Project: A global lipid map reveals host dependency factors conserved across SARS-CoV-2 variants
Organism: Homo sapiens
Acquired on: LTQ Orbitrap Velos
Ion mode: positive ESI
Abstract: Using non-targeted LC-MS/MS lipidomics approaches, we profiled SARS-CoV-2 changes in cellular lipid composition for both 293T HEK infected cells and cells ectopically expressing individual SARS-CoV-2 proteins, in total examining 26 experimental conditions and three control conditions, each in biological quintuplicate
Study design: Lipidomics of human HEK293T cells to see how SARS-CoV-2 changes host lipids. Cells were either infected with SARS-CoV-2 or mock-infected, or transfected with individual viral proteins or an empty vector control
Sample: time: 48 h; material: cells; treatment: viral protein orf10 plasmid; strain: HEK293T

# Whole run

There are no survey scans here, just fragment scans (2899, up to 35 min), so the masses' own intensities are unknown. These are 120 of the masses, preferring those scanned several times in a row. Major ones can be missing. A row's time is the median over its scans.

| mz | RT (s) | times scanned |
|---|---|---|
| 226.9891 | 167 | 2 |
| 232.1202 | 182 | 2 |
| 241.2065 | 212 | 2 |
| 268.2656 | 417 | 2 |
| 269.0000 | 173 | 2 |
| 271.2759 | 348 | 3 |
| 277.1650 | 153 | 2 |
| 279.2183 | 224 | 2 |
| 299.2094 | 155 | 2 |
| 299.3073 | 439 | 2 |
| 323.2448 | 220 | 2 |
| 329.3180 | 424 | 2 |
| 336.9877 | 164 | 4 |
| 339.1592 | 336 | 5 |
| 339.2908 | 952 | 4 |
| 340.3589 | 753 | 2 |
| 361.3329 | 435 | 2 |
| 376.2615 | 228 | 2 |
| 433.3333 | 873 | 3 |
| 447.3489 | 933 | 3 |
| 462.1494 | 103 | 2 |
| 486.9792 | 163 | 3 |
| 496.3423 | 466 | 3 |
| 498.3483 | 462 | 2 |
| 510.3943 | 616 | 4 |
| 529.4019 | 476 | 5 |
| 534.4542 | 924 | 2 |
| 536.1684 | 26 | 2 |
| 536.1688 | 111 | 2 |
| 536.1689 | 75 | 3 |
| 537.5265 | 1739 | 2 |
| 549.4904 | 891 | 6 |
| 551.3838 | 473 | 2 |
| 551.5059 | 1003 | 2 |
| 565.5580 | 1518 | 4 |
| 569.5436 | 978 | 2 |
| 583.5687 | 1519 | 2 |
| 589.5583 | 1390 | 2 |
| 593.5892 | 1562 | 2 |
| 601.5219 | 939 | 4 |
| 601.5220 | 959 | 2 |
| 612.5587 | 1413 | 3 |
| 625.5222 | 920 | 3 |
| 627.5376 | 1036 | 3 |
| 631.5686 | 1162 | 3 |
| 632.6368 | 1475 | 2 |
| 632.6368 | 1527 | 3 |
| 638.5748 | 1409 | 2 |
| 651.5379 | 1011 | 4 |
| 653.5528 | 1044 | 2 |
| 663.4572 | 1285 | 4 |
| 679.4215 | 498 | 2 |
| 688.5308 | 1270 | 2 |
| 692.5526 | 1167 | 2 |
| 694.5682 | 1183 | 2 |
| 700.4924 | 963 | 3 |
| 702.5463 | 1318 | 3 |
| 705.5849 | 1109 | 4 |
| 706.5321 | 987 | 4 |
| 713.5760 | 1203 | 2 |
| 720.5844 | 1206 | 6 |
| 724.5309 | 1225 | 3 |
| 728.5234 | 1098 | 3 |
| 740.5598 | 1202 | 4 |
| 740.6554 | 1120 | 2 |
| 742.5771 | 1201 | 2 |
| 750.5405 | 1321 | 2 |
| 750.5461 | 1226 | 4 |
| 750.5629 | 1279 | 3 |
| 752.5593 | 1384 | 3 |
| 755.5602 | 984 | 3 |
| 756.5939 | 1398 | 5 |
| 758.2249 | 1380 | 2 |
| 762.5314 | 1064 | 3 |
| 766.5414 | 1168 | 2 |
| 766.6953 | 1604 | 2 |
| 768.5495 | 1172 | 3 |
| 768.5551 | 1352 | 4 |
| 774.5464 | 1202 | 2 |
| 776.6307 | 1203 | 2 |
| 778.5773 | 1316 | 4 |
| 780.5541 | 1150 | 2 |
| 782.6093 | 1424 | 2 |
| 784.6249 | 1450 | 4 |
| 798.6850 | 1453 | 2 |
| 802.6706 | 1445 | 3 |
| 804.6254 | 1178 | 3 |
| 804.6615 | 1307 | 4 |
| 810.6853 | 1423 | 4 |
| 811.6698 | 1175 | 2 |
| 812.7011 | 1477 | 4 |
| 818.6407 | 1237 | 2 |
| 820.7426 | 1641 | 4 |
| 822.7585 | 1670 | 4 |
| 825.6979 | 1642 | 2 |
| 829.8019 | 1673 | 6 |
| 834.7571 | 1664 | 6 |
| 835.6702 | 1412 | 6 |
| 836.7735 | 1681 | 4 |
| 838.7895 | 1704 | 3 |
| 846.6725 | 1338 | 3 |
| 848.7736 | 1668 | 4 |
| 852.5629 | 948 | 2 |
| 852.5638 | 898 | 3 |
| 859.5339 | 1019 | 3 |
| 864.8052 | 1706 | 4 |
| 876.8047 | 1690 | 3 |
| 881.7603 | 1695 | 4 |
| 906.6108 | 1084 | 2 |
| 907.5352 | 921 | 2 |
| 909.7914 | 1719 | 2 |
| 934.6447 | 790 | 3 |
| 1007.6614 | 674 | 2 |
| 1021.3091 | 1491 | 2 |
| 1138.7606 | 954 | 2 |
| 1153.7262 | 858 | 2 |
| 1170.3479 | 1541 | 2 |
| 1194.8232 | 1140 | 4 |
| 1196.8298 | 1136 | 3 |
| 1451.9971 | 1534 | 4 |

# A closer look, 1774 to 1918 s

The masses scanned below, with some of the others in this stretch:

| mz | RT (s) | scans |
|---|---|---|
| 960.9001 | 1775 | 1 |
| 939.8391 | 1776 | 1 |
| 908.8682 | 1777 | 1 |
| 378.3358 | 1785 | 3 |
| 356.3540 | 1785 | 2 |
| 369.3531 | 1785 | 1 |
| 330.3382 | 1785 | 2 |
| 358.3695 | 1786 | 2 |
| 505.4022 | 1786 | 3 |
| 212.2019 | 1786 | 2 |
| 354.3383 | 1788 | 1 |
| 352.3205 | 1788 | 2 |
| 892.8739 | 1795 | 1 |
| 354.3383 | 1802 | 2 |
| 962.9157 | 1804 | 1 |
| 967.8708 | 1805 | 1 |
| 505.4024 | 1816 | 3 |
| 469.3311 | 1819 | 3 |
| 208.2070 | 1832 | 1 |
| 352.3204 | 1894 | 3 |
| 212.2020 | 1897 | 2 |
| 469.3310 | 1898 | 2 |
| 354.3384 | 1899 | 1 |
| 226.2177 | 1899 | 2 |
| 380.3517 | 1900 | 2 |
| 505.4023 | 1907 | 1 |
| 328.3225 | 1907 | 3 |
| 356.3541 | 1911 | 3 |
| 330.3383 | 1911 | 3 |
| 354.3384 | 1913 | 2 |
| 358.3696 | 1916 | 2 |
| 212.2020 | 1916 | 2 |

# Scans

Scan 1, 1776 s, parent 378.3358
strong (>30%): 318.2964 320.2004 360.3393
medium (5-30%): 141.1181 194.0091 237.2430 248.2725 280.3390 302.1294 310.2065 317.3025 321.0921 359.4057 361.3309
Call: The ion is C22H45NNaO2+. Another ion of the same compound would help confirm this. Much of the strong signal is not assigned to this ion.

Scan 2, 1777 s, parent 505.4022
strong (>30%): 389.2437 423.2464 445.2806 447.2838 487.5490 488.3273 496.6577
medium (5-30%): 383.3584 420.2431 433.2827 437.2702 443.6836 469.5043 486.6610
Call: Ion formula probably C30H53N2O4+. A better scan would help confirm this. Much of the strong signal is not assigned to this ion.

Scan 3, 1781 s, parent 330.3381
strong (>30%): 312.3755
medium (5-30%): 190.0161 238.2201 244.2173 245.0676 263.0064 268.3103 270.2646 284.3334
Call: Ion formula probably C20H44NO2+. Much of the strong signal is not assigned to this ion.

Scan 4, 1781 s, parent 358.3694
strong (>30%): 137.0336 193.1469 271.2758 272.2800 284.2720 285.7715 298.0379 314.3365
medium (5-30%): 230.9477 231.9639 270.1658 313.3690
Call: The ion is C22H48NO2+.

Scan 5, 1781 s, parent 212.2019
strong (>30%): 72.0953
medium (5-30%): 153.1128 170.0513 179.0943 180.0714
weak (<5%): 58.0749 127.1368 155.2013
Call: Ion formula probably C13H26NO+. Much of the strong signal is not assigned to this ion.

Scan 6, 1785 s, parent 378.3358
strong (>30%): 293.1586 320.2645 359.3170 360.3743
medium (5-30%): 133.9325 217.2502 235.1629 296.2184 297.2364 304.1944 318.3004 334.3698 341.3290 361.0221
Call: The ion is C22H45NNaO2+. Another ion of the same compound would help confirm this. Much of the strong signal is not assigned to this ion.

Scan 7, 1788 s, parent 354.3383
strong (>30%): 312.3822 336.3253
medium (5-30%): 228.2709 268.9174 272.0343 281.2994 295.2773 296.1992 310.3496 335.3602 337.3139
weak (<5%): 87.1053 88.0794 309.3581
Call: Ion formula probably C22H44NO2+.

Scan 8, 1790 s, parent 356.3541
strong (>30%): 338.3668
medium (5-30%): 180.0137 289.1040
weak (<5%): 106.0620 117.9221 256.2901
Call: Ion formula probably C22H46NO2+. Much of the strong signal is not assigned to this ion.

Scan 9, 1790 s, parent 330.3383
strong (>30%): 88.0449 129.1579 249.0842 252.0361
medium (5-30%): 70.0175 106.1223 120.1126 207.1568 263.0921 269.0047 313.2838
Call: Ion formula probably C20H44NO2+. Much of the strong signal is not assigned to this ion.

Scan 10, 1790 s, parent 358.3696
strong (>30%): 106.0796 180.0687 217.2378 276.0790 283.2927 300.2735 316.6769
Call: Ion formula probably C22H48NO2+. Much of the strong signal is not assigned to this ion.

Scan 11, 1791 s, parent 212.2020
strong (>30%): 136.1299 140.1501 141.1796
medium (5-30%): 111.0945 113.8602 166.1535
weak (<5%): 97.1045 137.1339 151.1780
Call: Ion formula probably C13H26NO+. A better scan would help confirm this. Much of the strong signal is not assigned to this ion.

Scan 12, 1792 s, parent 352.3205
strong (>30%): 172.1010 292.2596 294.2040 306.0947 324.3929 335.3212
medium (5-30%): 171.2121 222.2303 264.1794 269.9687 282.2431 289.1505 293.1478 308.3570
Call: Ion formula probably C20H43NNaO2+. Another ion of the same compound would help confirm this. Much of the strong signal is not assigned to this ion.

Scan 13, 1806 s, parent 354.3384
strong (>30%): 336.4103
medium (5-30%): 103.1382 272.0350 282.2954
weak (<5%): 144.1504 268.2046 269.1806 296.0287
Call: The ion is C22H44NO2+. A better scan would help confirm this. Much of the strong signal is not assigned to this ion.

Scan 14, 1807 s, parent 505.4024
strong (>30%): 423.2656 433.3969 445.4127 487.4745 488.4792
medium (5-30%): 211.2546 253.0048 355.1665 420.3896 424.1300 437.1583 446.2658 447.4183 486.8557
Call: Ion formula probably C30H53N2O4+. A better scan would help confirm this. Much of the strong signal is not assigned to this ion.

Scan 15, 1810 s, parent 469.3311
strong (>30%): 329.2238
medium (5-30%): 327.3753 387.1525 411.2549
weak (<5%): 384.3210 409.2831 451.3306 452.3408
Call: Ion formula probably C28H46NaO4+. A better scan would help confirm this.

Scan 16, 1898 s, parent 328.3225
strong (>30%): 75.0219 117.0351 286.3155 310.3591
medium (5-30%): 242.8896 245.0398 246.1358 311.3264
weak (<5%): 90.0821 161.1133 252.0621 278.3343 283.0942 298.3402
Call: Ion formula probably C20H42NO2+. Much of the strong signal is not assigned to this ion.

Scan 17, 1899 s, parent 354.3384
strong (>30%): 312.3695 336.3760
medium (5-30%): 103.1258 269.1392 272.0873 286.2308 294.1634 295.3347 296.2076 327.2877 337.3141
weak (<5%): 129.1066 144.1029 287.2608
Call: The ion is C22H44NO2+. A better scan would help confirm this. Much of the strong signal is not assigned to this ion.

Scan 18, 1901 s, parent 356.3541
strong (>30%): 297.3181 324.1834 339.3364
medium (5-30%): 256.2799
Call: The ion is C22H46NO2+. A better scan would help confirm this. Much of the strong signal is not assigned to this ion.

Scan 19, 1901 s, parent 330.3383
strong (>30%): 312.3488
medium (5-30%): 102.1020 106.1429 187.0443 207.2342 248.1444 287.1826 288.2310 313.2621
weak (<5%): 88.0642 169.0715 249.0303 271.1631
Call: Ion formula probably C20H44NO2+. A better scan would help confirm this. Much of the strong signal is not assigned to this ion.

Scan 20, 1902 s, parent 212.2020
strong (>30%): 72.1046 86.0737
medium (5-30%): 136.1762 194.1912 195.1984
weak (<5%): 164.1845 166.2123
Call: Ion formula probably C13H26NO+. A better scan would help confirm this. Much of the strong signal is not assigned to this ion.

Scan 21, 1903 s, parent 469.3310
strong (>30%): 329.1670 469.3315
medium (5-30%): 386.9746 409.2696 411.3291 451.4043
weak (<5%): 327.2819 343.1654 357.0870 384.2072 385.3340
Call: Ion formula probably C28H46NaO4+. A better scan would help confirm this. Much of the strong signal is not assigned to this ion.

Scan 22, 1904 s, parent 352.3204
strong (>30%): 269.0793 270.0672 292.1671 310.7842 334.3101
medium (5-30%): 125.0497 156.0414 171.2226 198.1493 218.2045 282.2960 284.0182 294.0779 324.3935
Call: Ion formula probably C20H43NNaO2+. Another ion of the same compound would help confirm this. Much of the strong signal is not assigned to this ion.

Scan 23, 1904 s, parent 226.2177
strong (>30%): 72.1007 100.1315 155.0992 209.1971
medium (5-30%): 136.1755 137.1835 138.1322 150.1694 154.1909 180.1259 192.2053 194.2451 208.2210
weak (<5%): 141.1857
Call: Ion formula probably C14H28NO+. A better scan would help confirm this. Much of the strong signal is not assigned to this ion.

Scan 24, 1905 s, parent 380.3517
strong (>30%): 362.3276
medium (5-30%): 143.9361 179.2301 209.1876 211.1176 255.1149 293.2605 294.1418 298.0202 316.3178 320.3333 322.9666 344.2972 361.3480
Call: Ion formula probably C22H47NNaO2+. Another ion of the same compound would help confirm this. Much of the strong signal is not assigned to this ion.

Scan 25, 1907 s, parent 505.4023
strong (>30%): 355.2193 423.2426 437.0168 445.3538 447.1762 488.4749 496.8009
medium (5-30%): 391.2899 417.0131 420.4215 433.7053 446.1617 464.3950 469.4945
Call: Ion formula probably C30H53N2O4+. A better scan would help confirm this. Much of the strong signal is not assigned to this ion.

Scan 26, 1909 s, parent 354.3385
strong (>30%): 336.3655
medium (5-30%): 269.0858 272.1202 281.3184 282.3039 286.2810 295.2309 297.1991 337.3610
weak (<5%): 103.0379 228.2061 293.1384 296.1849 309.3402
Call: Ion formula probably C22H44NO2+. A better scan would help confirm this. Much of the strong signal is not assigned to this ion.

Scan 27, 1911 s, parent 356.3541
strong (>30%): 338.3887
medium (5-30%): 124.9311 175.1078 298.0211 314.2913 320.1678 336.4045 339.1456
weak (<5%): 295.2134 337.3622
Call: The ion is C22H46NO2+. A better scan would help confirm this. Much of the strong signal is not assigned to this ion.

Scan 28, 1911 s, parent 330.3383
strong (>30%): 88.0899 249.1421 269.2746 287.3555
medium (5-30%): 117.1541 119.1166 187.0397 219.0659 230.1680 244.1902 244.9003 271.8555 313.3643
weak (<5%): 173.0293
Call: Ion formula probably C20H44NO2+. A better scan would help confirm this. Much of the strong signal is not assigned to this ion.

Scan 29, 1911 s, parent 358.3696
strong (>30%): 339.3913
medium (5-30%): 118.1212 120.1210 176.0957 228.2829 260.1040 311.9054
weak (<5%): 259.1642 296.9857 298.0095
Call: Ion formula probably C22H48NO2+.

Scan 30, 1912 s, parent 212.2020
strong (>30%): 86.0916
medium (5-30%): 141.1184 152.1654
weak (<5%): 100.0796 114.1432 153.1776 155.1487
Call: The ion is C13H26NO+. A better scan would help confirm this. Much of the strong signal is not assigned to this ion.

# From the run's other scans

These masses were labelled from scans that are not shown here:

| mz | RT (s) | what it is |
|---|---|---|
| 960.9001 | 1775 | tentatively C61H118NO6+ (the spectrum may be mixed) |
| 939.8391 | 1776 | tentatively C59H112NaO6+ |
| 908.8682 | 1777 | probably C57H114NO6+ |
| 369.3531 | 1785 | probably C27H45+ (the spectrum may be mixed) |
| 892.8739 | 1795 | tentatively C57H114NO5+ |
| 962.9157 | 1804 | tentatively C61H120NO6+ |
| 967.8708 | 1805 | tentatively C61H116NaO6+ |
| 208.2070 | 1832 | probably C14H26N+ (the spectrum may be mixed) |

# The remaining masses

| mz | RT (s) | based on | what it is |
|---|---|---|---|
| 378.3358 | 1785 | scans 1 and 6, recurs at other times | probably C22H45NNaO2+ (the spectrum may be mixed) (perhaps background, or a peak's tail) |
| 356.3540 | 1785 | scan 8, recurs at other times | tentatively C22H46NO2+ (the spectrum may be mixed) (perhaps background, or a peak's tail) |
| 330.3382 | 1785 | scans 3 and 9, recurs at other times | tentatively C20H44NO2+ (the spectrum may be mixed) (perhaps background, or a peak's tail) |
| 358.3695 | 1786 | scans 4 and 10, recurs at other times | probably C22H48NO2+ (perhaps background, or a peak's tail) |
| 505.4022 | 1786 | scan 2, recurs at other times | tentatively C30H53N2O4+ (the spectrum may be mixed) (perhaps background, or a peak's tail) |
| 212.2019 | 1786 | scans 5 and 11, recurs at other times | tentatively C13H26NO+ (the spectrum may be mixed) (perhaps background, or a peak's tail) |
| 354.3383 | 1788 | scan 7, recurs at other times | tentatively C22H44NO2+ (perhaps background, or a peak's tail) |
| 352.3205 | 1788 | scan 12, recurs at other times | tentatively C20H43NNaO2+ (the spectrum may be mixed) (perhaps background, or a peak's tail) |
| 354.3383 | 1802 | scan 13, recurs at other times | probably C22H44NO2+ (the spectrum may be mixed) (perhaps background, or a peak's tail) |
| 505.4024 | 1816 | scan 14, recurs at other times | tentatively C30H53N2O4+ (the spectrum may be mixed) (perhaps background, or a peak's tail) |
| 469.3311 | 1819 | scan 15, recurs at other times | tentatively C28H46NaO4+ (perhaps background, or a peak's tail) |
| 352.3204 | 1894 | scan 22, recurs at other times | tentatively C20H43NNaO2+ (the spectrum may be mixed) (perhaps background, or a peak's tail) |
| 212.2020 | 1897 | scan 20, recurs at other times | tentatively C13H26NO+ (the spectrum may be mixed) (perhaps background, or a peak's tail) |
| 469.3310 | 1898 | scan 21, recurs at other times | tentatively C28H46NaO4+ (the spectrum may be mixed) (perhaps background, or a peak's tail) |
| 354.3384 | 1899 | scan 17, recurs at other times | probably C22H44NO2+ (the spectrum may be mixed) (perhaps background, or a peak's tail) |
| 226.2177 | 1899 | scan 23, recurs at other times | tentatively C14H28NO+ (the spectrum may be mixed) (perhaps background, or a peak's tail) |
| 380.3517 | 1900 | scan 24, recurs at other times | tentatively C22H47NNaO2+ (the spectrum may be mixed) (perhaps background, or a peak's tail) |
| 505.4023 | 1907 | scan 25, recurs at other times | tentatively C30H53N2O4+ (the spectrum may be mixed) (perhaps background, or a peak's tail) |
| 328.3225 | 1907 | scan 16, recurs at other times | tentatively C20H42NO2+ (the spectrum may be mixed) (perhaps background, or a peak's tail) |
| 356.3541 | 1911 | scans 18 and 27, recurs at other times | probably C22H46NO2+ (the spectrum may be mixed) (perhaps background, or a peak's tail) |
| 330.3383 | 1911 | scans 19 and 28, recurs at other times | tentatively C20H44NO2+ (the spectrum may be mixed) (perhaps background, or a peak's tail) |
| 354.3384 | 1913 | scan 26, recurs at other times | tentatively C22H44NO2+ (the spectrum may be mixed) (perhaps background, or a peak's tail) |
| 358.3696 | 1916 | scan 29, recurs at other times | tentatively C22H48NO2+ (perhaps background, or a peak's tail) |
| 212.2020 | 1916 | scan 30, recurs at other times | probably C13H26NO+ (the spectrum may be mixed) (perhaps background, or a peak's tail) |